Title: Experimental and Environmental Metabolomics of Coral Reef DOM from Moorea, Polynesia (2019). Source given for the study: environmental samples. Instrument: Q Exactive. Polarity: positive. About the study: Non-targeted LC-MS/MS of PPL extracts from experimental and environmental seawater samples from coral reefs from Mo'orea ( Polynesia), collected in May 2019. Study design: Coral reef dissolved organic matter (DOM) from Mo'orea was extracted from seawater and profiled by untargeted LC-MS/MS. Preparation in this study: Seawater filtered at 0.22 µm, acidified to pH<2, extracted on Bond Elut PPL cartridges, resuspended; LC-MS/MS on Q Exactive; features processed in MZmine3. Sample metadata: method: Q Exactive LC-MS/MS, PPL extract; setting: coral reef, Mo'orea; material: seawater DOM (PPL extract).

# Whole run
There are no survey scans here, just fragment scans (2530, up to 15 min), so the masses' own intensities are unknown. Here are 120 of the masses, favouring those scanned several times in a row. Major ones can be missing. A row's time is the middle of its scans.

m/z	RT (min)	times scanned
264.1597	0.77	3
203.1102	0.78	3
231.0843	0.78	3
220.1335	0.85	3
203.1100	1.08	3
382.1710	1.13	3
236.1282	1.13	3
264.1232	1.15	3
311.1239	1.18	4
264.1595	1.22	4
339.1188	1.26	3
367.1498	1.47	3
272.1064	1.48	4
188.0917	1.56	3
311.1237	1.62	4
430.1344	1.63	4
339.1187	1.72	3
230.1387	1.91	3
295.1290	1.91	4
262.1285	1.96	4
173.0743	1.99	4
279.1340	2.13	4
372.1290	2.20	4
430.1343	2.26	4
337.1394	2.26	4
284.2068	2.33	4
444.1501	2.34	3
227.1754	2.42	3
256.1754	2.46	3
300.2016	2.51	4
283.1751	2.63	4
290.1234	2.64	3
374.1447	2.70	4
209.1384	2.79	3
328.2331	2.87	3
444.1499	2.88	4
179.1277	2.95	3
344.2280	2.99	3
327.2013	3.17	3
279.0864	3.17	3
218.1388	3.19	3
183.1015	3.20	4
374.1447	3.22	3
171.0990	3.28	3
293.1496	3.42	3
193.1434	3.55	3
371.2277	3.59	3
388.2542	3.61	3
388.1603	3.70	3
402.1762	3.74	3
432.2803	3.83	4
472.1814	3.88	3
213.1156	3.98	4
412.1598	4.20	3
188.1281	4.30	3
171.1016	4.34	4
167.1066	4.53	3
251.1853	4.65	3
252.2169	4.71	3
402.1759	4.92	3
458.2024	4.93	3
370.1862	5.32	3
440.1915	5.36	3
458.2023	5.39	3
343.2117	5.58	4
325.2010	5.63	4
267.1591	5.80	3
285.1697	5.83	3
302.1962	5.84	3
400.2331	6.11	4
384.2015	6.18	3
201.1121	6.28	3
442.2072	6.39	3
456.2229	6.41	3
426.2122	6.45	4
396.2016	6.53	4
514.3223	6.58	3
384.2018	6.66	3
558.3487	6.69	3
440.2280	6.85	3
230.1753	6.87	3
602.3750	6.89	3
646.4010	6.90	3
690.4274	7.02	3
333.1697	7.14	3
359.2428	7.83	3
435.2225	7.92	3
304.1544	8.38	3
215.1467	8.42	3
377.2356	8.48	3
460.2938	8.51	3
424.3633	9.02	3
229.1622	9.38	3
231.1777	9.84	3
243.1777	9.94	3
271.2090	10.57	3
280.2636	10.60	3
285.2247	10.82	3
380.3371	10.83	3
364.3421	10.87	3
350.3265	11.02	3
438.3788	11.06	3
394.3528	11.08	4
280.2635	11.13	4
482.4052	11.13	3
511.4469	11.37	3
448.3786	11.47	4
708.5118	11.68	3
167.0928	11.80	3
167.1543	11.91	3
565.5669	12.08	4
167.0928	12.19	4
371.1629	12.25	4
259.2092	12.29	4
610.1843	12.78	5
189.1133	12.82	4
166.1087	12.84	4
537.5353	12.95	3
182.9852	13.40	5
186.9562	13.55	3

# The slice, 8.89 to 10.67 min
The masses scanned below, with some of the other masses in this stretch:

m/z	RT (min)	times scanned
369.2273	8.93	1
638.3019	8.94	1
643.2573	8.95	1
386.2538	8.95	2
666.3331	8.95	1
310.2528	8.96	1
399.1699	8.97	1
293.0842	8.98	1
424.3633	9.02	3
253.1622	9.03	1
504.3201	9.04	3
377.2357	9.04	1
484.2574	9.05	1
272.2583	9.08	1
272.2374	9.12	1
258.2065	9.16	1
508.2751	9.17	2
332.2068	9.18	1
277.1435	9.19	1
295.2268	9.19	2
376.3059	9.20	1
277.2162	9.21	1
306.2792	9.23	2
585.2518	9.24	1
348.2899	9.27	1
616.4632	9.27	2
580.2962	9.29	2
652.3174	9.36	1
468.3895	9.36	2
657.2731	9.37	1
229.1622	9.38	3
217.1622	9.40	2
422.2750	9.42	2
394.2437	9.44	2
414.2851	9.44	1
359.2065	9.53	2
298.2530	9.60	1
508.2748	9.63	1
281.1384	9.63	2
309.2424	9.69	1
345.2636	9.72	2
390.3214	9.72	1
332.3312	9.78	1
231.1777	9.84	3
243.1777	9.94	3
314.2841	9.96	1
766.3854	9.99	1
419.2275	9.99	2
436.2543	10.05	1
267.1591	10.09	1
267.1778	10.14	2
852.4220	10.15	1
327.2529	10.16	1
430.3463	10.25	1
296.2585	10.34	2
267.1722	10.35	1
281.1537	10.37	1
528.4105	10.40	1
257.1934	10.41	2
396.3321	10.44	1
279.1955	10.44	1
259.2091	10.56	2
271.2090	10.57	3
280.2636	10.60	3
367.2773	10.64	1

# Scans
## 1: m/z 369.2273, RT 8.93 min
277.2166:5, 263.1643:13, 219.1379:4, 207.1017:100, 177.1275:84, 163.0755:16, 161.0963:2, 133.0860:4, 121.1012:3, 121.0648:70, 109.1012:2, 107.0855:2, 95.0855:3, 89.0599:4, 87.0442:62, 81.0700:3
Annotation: [M+H]+ of C20H32O6, probably Cc1cc(CCC(=O)OCCOCCOCCO)cc(C(C)(C)C)c1O. Likely class: Benzene and substituted derivatives.
Possible structures for C20H32O6 [M+H]+ (probability): Cc1cc(CCC(=O)OCCOCCOCCO)cc(C(C)(C)C)c1O: 0.72; none of these: 0.28
Peaks: 277.2166 = C18H29O2+ (C2H4O4 lost); 263.1643 = C16H23O3+ (*CCOC(=O)CCc1cc(C)c(O)c(C(C)(C)C)c1); 207.1017 = C12H15O3+; 177.1275 = C12H17O+ (*Cc1cc(C)c(O)c(C(C)(C)C)c1); 163.0755 = C10H11O2+; 121.0648 = C8H9O+; 89.0599 = C4H9O2+ (*CCOCCO); 87.0442 = C4H7O2+

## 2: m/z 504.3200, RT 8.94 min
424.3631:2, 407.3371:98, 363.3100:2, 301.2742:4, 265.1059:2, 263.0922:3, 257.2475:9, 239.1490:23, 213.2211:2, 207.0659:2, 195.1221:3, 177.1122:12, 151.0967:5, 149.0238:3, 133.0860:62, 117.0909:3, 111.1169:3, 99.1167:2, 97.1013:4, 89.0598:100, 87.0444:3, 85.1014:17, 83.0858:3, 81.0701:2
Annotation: Likely C12-alkyl-5-ethoxy-sulfate, CCCCCCCCCCCCOCCOCCOCCOCCOCCOS(=O)(=O)O or a close isomer (C22H46O9S, [M+NH4]+). Likely class: Organic sulfuric acids and derivatives.
Peaks: 407.3371 = C22H47O6+ (H3NO3S lost); 257.2475 = C16H33O2+; 239.1490 = C10H23O6+; 177.1122 = C8H17O4+; 151.0967 = C6H15O4+; 133.0860 = C6H13O3+; 89.0598 = C4H9O2+; 85.1014 = C6H13+

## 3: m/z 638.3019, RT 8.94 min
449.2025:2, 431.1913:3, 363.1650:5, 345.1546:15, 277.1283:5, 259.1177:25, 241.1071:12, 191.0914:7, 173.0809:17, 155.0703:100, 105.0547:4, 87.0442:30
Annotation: [M+NH4]+ of C28H44O15, probably CC(O)CC(=O)OC(C)CC(=O)OC(C)CC(=O)OC(C)CC(=O)OC(C)CC(=O)OC(C)CC(=O)OC(C)CC(=O)O. Likely class: Carboxylic acids and derivatives.
Possible structures for C28H44O15 [M+NH4]+ (probability): CC(O)CC(=O)OC(C)CC(=O)OC(C)CC(=O)OC(C)CC(=O)OC(C)CC(=O)OC(C)CC(=O)OC(C)CC(=O)O: 0.75; none of these: 0.25
Peaks: 363.1650 = C16H27O9+; 345.1546 = C16H25O8+; 277.1283 = C12H21O7+; 259.1177 = C12H19O6+; 241.1071 = C12H17O5+; 191.0914 = C8H15O5+; 173.0809 = C8H13O4+; 155.0703 = C8H11O3+; 105.0547 = C4H9O3+; 87.0442 = C4H7O2+

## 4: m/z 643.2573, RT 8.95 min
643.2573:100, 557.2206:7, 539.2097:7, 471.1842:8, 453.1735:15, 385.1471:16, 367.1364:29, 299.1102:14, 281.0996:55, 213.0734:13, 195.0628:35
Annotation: Appears at about the same time as scan 3, and together they fit one molecule, C28H44O15, as [M+NH4]+ there and [M+Na]+ here. [M+Na]+ of C28H44O15, probably CC(O)CC(=O)OC(C)CC(=O)OC(C)CC(=O)OC(C)CC(=O)OC(C)CC(=O)OC(C)CC(=O)OC(C)CC(=O)O. Likely class: Carboxylic acids and derivatives.
Possible structures for C28H44O15 [M+Na]+ (probability): CC(O)CC(=O)OC(C)CC(=O)OC(C)CC(=O)OC(C)CC(=O)OC(C)CC(=O)OC(C)CC(=O)OC(C)CC(=O)O: 0.80; none of these: 0.20
Peaks: 643.2573 = C28H44NaO15+ (precursor); 557.2206 = C24H38NaO13+ (C4H6O2 lost); 539.2097 = C24H36NaO12+; 471.1842 = C20H32NaO11+; 453.1735 = C20H30NaO10+; 385.1471 = C16H26NaO9+; 367.1364 = C16H24NaO8+; 299.1102 = C12H20NaO7+; 281.0996 = C12H18NaO6+; 213.0734 = C8H14NaO5+; 195.0628 = C8H12NaO4+

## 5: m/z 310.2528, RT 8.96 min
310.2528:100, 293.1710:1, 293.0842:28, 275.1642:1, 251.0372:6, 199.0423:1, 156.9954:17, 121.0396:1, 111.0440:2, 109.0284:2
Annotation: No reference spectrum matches. Formula: undetermined. Low-mass fragments fit 109.0284 C6H5O2+.

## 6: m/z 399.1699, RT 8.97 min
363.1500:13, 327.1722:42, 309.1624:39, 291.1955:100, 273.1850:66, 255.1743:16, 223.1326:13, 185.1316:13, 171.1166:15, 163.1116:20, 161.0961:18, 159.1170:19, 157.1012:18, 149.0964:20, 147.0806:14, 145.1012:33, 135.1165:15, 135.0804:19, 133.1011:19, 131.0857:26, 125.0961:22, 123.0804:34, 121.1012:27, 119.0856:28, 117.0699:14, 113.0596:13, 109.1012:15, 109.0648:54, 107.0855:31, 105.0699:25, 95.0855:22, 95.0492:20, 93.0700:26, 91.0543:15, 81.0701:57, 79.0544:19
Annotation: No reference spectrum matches. Formula: undetermined. Neutral losses: 2 H2O to 363.1500. Low-mass fragments fit 171.1166 C13H15+, 163.1116 C11H15O+, 159.1170 C12H15+, 157.1012 C12H13+, 149.0964 C10H13O+, 145.1012 C11H13+, 135.1165 C10H15+, 135.0804 C9H11O+, 133.1011 C10H13+, 131.0857 C10H11+, 125.0961 C8H13O+, 123.0804 C8H11O+, 121.1012 C9H13+, 119.0856 C9H11+, 117.0699 C9H9+, 113.0596 C6H9O2+, 109.1012 C8H13+, 109.0648 C7H9O+, 107.0855 C8H11+, 105.0699 C8H9+, 95.0855 C7H11+, 95.0492 C6H7O+, 93.0700 C7H9+, 91.0543 C7H7+, 81.0701 C6H9+, 79.0544 C6H7+.

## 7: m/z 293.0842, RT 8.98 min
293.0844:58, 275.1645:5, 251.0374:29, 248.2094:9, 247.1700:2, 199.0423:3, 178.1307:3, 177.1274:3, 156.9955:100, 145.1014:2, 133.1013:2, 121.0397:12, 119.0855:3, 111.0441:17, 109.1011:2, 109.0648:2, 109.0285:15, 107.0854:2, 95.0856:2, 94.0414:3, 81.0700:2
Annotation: Tentatively 4-((4-Isopropoxyphenyl)sulfonyl)phenol, CC(C)Oc1ccc(S(=O)(=O)c2ccc(O)cc2)cc1 (C15H16O4S, [M+H]+). Likely class: Benzene and substituted derivatives.
Possible structures for C15H16O4S [M+H]+ (probability): 4-((4-Isopropoxyphenyl)sulfonyl)phenol, CC(C)Oc1ccc(S(=O)(=O)c2ccc(O)cc2)cc1: 0.53; none of these: 0.47
Peaks: 293.0844 = C15H17O4S+ (precursor); 251.0374 = C12H11O4S+ (C3H6 lost); 156.9955 = C6H5O3S+; 111.0441 = C6H7O2+; 109.0285 = C6H5O2+

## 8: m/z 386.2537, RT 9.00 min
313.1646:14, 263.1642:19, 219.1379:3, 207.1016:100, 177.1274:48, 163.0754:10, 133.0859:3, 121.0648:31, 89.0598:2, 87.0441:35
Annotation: Elutes with scan 1, and together they fit one molecule, C20H32O6, as [M+H]+ there and [M+NH4]+ here. [M+NH4]+ of C20H32O6, probably Cc1cc(CCC(=O)OCCOCCOCCO)cc(C(C)(C)C)c1O. Likely class: Benzene and substituted derivatives.
Possible structures for C20H32O6 [M+NH4]+ (probability): Cc1cc(CCC(=O)OCCOCCOCCO)cc(C(C)(C)C)c1O: 0.80; none of these: 0.20
Peaks: 313.1646 = C16H25O6+ (*c1cc(CCC(=O)OCCOCCOCCO)cc(C)c1O); 207.1016 = C12H15O3+; 177.1274 = C12H17O+ (*Cc1cc(C)c(O)c(C(C)(C)C)c1); 163.0754 = C10H11O2+; 121.0648 = C8H9O+; 87.0441 = C4H7O2+

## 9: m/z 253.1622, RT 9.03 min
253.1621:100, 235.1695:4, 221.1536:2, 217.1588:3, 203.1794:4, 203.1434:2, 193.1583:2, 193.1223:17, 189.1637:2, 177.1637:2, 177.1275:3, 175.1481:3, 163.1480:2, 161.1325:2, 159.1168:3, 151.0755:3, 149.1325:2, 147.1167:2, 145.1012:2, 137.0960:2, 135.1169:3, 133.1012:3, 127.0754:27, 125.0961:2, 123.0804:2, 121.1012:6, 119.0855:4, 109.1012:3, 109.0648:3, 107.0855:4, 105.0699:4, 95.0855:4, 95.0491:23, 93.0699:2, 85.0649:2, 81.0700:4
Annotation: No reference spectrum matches. Formula: undetermined. Low-mass fragments fit 163.1480 C12H19+, 161.1325 C12H17+, 149.1325 C11H17+, 147.1167 C11H15+, 137.0960 C9H13O+, 135.1169 C10H15+, 133.1012 C10H13+, 125.0961 C8H13O+, 123.0804 C8H11O+, 121.1012 C9H13+, 119.0855 C9H11+, 109.1012 C8H13+, 109.0648 C7H9O+, 107.0855 C8H11+, 105.0699 C8H9+, 95.0855 C7H11+, 95.0491 C6H7O+, 93.0699 C7H9+, 85.0649 C5H9O+, 81.0700 C6H9+.

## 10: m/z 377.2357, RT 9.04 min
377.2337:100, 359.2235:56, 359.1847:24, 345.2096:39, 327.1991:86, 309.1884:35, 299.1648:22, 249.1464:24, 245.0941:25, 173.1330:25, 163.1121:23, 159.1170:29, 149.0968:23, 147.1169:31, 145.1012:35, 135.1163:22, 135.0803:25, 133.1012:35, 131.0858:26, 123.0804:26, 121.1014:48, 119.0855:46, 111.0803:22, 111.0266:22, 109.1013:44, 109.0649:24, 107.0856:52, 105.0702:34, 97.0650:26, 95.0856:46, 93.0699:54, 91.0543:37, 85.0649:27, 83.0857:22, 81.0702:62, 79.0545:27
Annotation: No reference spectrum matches. Formula: undetermined. Neutral losses: CH4O to 345.2096. Low-mass fragments fit 173.1330 C13H17+, 163.1121 C11H15O+, 159.1170 C12H15+, 147.1169 C11H15+, 145.1012 C11H13+, 135.0803 C9H11O+, 133.1012 C10H13+, 131.0858 C10H11+, 123.0804 C8H11O+, 121.1014 C9H13+, 119.0855 C9H11+, 111.0803 C7H11O+, 109.1013 C8H13+, 109.0649 C7H9O+, 107.0856 C8H11+, 105.0702 C8H9+, 97.0650 C6H9O+, 95.0856 C7H11+, 93.0699 C7H9+, 91.0543 C7H7+, 85.0649 C5H9O+, 83.0857 C6H11+, 81.0702 C6H9+, 79.0545 C6H7+.

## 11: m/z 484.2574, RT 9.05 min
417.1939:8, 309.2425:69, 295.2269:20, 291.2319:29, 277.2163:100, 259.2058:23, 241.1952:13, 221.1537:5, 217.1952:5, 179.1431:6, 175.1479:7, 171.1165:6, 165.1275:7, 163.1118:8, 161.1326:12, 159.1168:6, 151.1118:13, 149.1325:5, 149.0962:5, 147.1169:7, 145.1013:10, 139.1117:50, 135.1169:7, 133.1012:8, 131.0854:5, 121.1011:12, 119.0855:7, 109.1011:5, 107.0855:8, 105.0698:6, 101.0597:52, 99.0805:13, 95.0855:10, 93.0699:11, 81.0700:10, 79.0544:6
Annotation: C21H42NO9S+; most likely C21H38O9S as [M+NH4]+. No structure assigned.
Peaks: 417.1939 = C20H33O7S+; 309.2425 = C19H33O3+; 295.2269 = C18H31O3+; 291.2319 = C19H31O2+; 277.2163 = C18H29O2+; 259.2058 = C18H27O+; 241.1952 = C18H25+; 221.1537 = C14H21O2+; 217.1952 = C16H25+; 179.1431 = C12H19O+; 175.1479 = C13H19+; 171.1165 = C13H15+; 165.1275 = C11H17O+; 163.1118 = C11H15O+; 161.1326 = C12H17+; 159.1168 = C12H15+; 151.1118 = C10H15O+; 149.1325 = C11H17+; 149.0962 = C10H13O+; 147.1169 = C11H15+; 145.1013 = C11H13+; 139.1117 = C9H15O+; 135.1169 = C10H15+; 133.1012 = C10H13+; 131.0854 = C10H11+; 121.1011 = C9H13+; 119.0855 = C9H11+; 109.1011 = C8H13+; 107.0855 = C8H11+; 105.0698 = C8H9+; 101.0597 = C5H9O2+; 99.0805 = C6H11O+; 95.0855 = C7H11+; 93.0699 = C7H9+; 81.0700 = C6H9+; 79.0544 = C6H7+

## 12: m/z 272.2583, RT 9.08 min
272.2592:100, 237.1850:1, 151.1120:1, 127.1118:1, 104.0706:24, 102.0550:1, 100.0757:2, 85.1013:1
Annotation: Likely 2-(Dodecyldimethylammonio)acetate, CCCCCCCCCCCC[N+](C)(C)CC(=O)[O-] or a close isomer (C16H33NO2, [M+H]+). Likely class: Carboxylic acids and derivatives.
Peaks: 272.2592 = C16H34NO2+ (precursor); 104.0706 = C4H10NO2+; 100.0757 = C5H10NO+; 85.1013 = C6H13+

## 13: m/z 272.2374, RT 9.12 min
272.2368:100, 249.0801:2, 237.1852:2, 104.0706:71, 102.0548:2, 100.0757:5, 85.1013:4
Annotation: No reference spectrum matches. Formula: undetermined. Low-mass fragments fit 85.1013 C6H13+.

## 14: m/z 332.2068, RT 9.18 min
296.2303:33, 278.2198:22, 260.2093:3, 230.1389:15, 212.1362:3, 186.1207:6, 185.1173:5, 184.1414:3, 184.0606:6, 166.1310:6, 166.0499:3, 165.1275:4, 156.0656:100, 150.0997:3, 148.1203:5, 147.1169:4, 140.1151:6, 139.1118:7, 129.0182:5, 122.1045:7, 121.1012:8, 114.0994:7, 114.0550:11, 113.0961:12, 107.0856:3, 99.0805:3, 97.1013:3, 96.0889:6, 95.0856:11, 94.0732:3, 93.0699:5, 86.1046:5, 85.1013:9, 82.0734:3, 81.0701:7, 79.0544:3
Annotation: C16H30NO6+; most likely C16H29NO6 as [M+H]+. No structure assigned.
Peaks: 230.1389 = C11H20NO4+; 185.1173 = C10H17O3+; 165.1275 = C11H17O+; 156.0656 = C7H10NO3+; 139.1118 = C9H15O+; 129.0182 = C5H5O4+; 121.1012 = C9H13+; 114.0550 = C5H8NO2+; 113.0961 = C7H13O+; 95.0856 = C7H11+; 93.0699 = C7H9+; 85.1013 = C6H13+; 81.0701 = C6H9+

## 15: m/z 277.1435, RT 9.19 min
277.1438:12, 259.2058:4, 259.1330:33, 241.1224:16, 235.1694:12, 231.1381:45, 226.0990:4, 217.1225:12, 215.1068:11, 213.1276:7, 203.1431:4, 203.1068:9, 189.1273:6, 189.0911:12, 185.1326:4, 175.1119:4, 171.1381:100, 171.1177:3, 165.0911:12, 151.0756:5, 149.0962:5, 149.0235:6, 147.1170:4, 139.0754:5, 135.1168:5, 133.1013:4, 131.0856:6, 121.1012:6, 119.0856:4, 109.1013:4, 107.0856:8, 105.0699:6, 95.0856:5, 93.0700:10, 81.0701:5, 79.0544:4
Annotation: Composition C16H21O4+; not identified further.
Peaks: 277.1438 = C16H21O4+ (precursor); 259.1330 = C16H19O3+ (H2O lost); 241.1224 = C16H17O2+ (2 H2O lost); 231.1381 = C15H19O2+ (CH2O2 lost); 217.1225 = C14H17O2+ (C2H4O2 lost); 215.1068 = C14H15O2+ (C2H6O2 lost); 213.1276 = C15H17O+ (CH2O2 + H2O lost); 203.1431 = C14H19O+ (C2H2O3 lost); 203.1068 = C13H15O2+ (C3H6O2 lost); 189.1273 = C13H17O+ (C3H4O3 lost); 189.0911 = C12H13O2+ (C4H8O2 lost); 185.1326 = C14H17+ (C2H4O4 lost); 165.0911 = C10H13O2+; 151.0756 = C9H11O2+; 149.0962 = C10H13O+; 149.0235 = C8H5O3+; 139.0754 = C8H11O2+; 135.1168 = C10H15+; 133.1013 = C10H13+; 131.0856 = C10H11+; 121.1012 = C9H13+; 119.0856 = C9H11+; 109.1013 = C8H13+; 107.0856 = C8H11+; 105.0699 = C8H9+; 95.0856 = C7H11+; 93.0700 = C7H9+; 81.0701 = C6H9+; 79.0544 = C6H7+

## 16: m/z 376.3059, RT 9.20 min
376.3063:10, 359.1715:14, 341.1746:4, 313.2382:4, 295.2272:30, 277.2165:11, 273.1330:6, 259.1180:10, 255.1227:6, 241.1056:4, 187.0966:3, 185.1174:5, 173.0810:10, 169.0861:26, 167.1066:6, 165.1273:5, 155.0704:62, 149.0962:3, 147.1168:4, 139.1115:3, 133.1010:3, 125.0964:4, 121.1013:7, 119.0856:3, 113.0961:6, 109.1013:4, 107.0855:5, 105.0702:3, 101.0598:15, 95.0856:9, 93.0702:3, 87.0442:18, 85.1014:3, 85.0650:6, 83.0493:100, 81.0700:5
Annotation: Ion formula probably C20H42NO5+.
Peaks: 376.3063 = C20H42NO5+ (precursor); 313.2382 = C18H33O4+; 295.2272 = C18H31O3+; 277.2165 = C18H29O2+; 185.1174 = C10H17O3+; 173.0810 = C8H13O4+; 169.0861 = C9H13O3+; 167.1066 = C10H15O2+; 165.1273 = C11H17O+; 155.0704 = C8H11O3+; 147.1168 = C11H15+; 121.1013 = C9H13+; 113.0961 = C7H13O+; 109.1013 = C8H13+; 107.0855 = C8H11+; 101.0598 = C5H9O2+; 95.0856 = C7H11+; 87.0442 = C4H7O2+; 85.0650 = C5H9O+; 83.0493 = C5H7O+; 81.0700 = C6H9+

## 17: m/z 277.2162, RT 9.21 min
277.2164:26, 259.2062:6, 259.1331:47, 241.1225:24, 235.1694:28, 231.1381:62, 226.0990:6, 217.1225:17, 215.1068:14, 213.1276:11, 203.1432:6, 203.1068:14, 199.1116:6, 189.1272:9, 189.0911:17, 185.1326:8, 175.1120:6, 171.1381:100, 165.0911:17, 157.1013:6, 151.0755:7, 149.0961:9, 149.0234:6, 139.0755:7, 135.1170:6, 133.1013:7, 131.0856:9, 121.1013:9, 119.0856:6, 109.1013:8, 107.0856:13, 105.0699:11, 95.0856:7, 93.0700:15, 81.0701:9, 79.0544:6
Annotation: Composition C18H29O2+; not identified further.

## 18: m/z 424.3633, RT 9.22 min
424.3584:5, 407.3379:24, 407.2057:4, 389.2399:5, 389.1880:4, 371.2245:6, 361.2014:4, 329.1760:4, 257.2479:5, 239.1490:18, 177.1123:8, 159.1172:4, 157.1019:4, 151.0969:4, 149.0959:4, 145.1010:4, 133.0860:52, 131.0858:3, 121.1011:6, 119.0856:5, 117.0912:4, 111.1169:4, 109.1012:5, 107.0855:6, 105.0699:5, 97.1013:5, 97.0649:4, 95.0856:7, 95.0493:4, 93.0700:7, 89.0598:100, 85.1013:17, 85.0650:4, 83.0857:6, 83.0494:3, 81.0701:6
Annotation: Likely Laureth-5, CCCCCCCCCCCCOCCOCCOCCOCCOCCO or a close isomer (C22H46O6, [M+NH4]+). Likely class: Organooxygen compounds.
Peaks: 424.3584 = C22H50NO6+ (precursor); 407.3379 = C22H47O6+ (NH3 lost); 239.1490 = C10H23O6+; 157.1019 = C12H13+; 145.1010 = C11H13+; 121.1011 = C9H13+; 119.0856 = C9H11+; 109.1012 = C8H13+; 107.0855 = C8H11+; 105.0699 = C8H9+; 97.1013 = C7H13+; 97.0649 = C6H9O+; 95.0856 = C7H11+; 95.0493 = C6H7O+; 93.0700 = C7H9+; 85.1013 = C6H13+; 85.0650 = C5H9O+; 83.0857 = C6H11+; 81.0701 = C6H9+

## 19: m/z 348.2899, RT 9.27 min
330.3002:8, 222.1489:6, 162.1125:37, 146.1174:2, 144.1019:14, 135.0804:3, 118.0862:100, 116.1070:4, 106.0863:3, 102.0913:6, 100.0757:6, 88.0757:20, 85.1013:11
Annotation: Composition C22H38NO2+; not identified further. Likely class: Benzene and substituted derivatives. A better scan would help confirm this.
Peaks: 222.1489 = C13H20NO2+; 144.1019 = C7H14NO2+; 118.0862 = C5H12NO2+; 102.0913 = C5H12NO+; 100.0757 = C5H10NO+; 88.0757 = C4H10NO+; 85.1013 = C6H13+

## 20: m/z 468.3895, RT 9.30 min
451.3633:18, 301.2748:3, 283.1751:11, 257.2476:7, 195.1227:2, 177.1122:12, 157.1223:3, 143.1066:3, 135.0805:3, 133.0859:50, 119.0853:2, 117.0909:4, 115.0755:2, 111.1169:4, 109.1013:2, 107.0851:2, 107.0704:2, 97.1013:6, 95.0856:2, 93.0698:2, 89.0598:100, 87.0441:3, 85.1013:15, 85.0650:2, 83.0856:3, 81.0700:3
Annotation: C24H54NO7+; most likely C24H50O7 as [M+NH4]+. No structure assigned. Likely class: Organooxygen compounds.
Possible structures for C24H50O7 [M+NH4]+ (probability): Hexaethylene glycol monododecyl ether, CCCCCCCCCCCCOCCOCCOCCOCCOCCOCCO: 0.38; CCCCCCCCCCC(C)OCCOCCOCCOCCOCCOCCO (in silico): 0.05; none of these: 0.57
Peaks: 451.3633 = C24H51O7+ (NH3 lost); 283.1751 = C12H27O7+; 257.2476 = C16H33O2+; 97.1013 = C7H13+; 85.1013 = C6H13+

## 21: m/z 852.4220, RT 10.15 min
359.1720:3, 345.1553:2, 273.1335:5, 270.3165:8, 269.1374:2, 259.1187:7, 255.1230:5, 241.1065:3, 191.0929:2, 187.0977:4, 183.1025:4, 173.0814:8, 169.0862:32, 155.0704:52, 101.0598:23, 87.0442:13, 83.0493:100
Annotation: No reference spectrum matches. Formula: undetermined. Low-mass fragments fit 173.0814 C8H13O4+, 169.0862 C9H13O3+, 155.0704 C8H11O3+, 101.0598 C5H9O2+, 87.0442 C4H7O2+, 83.0493 C5H7O+.

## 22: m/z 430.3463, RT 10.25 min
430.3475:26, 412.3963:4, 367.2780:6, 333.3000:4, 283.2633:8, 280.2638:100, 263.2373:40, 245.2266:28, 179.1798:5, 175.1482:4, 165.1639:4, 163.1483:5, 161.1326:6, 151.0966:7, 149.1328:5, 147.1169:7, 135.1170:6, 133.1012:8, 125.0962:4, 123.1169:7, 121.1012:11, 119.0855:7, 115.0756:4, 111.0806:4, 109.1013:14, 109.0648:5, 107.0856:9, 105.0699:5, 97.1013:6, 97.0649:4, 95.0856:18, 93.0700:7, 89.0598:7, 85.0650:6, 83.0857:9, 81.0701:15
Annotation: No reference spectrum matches. Formula candidates: C23H48N3O2S+ 0.22. Low-mass fragments fit 161.1326 C12H17+, 151.0966 C6H15O4+, 149.1328 C11H17+, 147.1169 C11H15+, 135.1170 C10H15+, 133.1012 C10H13+, 123.1169 C9H15+, 121.1012 C9H13+, 119.0855 C9H11+, 109.1013 C8H13+, 107.0856 C8H11+, 105.0699 C8H9+, 97.1013 C7H13+, 95.0856 C7H11+, 93.0700 C7H9+, 89.0598 C4H9O2+, 85.0650 C5H9O+, 83.0857 C6H11+, 81.0701 C6H9+.

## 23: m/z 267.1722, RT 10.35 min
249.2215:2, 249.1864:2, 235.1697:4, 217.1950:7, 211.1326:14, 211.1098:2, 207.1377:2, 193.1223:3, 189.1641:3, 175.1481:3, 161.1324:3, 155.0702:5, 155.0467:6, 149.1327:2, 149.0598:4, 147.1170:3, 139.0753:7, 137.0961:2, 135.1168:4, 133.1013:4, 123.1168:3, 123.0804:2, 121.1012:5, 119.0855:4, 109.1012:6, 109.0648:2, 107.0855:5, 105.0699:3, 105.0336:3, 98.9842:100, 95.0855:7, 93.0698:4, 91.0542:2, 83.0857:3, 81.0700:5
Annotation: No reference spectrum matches. Formula candidates: C12H28O4P+ 0.29. Low-mass fragments fit 155.0702 C8H11O3+, 139.0753 C8H11O2+, 109.1012 C8H13+, 95.0855 C7H11+, 81.0700 C6H9+.

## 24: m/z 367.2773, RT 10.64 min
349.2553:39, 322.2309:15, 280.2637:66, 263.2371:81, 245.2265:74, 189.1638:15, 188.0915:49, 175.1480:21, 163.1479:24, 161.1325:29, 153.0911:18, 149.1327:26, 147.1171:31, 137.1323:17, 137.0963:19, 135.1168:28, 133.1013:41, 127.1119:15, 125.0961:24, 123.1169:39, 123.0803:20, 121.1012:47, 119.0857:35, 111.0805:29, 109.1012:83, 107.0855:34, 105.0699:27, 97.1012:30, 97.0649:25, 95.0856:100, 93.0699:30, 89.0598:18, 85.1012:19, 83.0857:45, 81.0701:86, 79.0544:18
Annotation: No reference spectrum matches. Formula candidates: C21H39N2OS+ 0.87. Top candidate: [M+H]+ of C21H38N2OS. If C21H39N2OS+: assigned product ions: 280.2637 C18H34NO+, 263.2371 C18H31O+, 245.2265 C18H29+, 189.1638 C14H21+, 175.1480 C13H19+, 163.1479 C12H19+, 161.1325 C12H17+, 149.1327 C11H17+, 147.1171 C11H15+, 137.1323 C10H17+, 137.0963 C9H13O+, 135.1168 C10H15+, 133.1013 C10H13+, 127.1119 C8H15O+, 125.0961 C8H13O+, 123.1169 C9H15+, 123.0803 C8H11O+, 121.1012 C9H13+, 119.0857 C9H11+, 111.0805 C7H11O+, 109.1012 C8H13+, 107.0855 C8H11+, 105.0699 C8H9+, 97.1012 C7H13+, 97.0649 C6H9O+, 95.0856 C7H11+, 93.0699 C7H9+, 85.1012 C6H13+, 83.0857 C6H11+, 81.0701 C6H9+, 79.0544 C6H7+.

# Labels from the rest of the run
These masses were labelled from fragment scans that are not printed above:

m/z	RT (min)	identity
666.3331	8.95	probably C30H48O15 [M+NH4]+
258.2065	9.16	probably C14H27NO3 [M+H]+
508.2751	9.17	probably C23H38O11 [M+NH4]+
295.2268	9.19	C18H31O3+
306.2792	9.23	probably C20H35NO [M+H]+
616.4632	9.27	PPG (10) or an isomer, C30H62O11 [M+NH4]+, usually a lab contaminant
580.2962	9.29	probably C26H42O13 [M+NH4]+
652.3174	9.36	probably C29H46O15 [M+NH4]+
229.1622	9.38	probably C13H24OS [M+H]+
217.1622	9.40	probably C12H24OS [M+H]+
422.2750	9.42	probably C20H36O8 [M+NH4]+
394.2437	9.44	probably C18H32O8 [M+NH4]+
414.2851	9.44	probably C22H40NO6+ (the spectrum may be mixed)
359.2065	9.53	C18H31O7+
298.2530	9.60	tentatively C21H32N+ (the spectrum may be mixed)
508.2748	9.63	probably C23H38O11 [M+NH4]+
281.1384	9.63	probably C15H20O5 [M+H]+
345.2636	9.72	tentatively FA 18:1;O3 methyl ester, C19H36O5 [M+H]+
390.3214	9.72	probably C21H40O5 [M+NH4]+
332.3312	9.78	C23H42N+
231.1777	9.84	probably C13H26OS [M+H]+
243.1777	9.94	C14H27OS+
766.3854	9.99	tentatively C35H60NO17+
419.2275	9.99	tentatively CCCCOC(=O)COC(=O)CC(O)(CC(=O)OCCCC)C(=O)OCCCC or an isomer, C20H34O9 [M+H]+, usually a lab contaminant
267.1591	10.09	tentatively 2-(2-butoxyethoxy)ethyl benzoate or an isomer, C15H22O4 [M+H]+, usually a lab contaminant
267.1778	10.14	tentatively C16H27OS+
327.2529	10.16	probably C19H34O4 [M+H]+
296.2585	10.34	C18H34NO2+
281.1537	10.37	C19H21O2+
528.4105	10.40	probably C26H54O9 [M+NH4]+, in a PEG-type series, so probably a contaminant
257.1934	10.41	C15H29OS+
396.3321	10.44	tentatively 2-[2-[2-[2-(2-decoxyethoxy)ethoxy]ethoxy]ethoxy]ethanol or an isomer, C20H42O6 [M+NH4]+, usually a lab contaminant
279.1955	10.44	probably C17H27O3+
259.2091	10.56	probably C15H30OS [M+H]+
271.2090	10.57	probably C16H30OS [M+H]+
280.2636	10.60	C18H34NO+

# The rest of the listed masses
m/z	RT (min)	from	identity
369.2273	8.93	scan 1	likely Cc1cc(CCC(=O)OCCOCCOCCO)cc(C(C)(C)C)c1O, C20H32O6 [M+H]+, usually a lab contaminant
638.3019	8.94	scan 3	likely CC(O)CC(=O)OC(C)CC(=O)OC(C)CC(=O)OC(C)CC(=O)OC(C)CC(=O)OC(C)CC(=O)OC(C)CC(=O)O, C28H44O15 [M+NH4]+, usually a lab contaminant
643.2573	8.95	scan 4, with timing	probably [M+Na]+ of the molecule that gives 638.3019 (C28H44O15), usually a lab contaminant
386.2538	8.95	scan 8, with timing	probably [M+NH4]+ of the molecule that gives 369.2273 (likely Cc1cc(CCC(=O)OCCOCCOCCO)cc(C(C)(C)C)c1O), usually a lab contaminant
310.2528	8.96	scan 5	unassigned
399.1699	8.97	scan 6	unassigned
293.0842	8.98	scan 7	tentatively 4-((4-Isopropoxyphenyl)sulfonyl)phenol, C15H16O4S [M+H]+, usually a lab contaminant
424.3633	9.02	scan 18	likely Laureth-5 or an isomer, C22H46O6 [M+NH4]+, usually a lab contaminant
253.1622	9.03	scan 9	unassigned
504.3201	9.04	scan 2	likely C12-alkyl-5-ethoxy-sulfate or an isomer, C22H46O9S [M+NH4]+, usually a lab contaminant
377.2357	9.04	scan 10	unassigned
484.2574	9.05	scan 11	probably C21H38O9S [M+NH4]+
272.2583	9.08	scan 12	likely 2-(Dodecyldimethylammonio)acetate or an isomer, C16H33NO2 [M+H]+, usually a lab contaminant
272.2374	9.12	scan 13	unassigned
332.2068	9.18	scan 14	probably C16H29NO6 [M+H]+
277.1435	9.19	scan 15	C16H21O4+
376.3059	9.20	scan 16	tentatively C20H42NO5+
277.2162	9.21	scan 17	probably C18H29O2+
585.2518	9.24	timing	probably [M+Na]+ of the molecule that gives 580.2962 (C26H42O13)
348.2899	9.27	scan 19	probably C22H38NO2+
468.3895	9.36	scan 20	probably C24H50O7 [M+NH4]+
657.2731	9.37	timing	probably [M+Na]+ of the molecule that gives 652.3174 (C29H46O15)
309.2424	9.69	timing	probably [M+H-2H2O]+ of the molecule that gives 345.2636 (tentatively FA 18:1;O3 methyl ester)
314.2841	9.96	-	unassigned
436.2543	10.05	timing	probably [M+NH4]+ of the molecule that gives 419.2275 (C20H34O9), usually a lab contaminant
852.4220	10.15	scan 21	unassigned
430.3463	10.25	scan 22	unassigned
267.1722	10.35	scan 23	unassigned
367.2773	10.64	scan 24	unassigned

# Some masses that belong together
- At 8.93 min, 2 masses probably come from one molecule, likely Cc1cc(CCC(=O)OCCOCCOCCO)cc(C(C)(C)C)c1O (C20H32O6), usually a lab contaminant: 369.2273 [M+H]+ and 386.2538 [M+NH4]+.
- At 8.94 min, 2 masses probably come from one molecule, likely CC(O)CC(=O)OC(C)CC(=O)OC(C)CC(=O)OC(C)CC(=O)OC(C)CC(=O)OC(C)CC(=O)OC(C)CC(=O)O (C28H44O15), usually a lab contaminant: 638.3019 [M+NH4]+ and 643.2573 [M+Na]+.
- At 9.29 min, 2 masses probably come from one molecule, C26H42O13: 580.2962 [M+NH4]+ and 585.2518 [M+Na]+.
- At 9.36 min, 2 masses probably come from one molecule, C29H46O15: 652.3174 [M+NH4]+ and 657.2731 [M+Na]+.
- At 9.72 min, 2 masses probably come from one molecule, tentatively FA 18:1;O3 methyl ester (C19H36O5): 345.2636 [M+H]+ and 309.2424 [M+H-2H2O]+.
- At 9.99 min, 2 masses probably come from one molecule, tentatively CCCCOC(=O)COC(=O)CC(O)(CC(=O)OCCCC)C(=O)OCCCC or an isomer (C20H34O9), usually a lab contaminant: 419.2275 [M+H]+ and 436.2543 [M+NH4]+.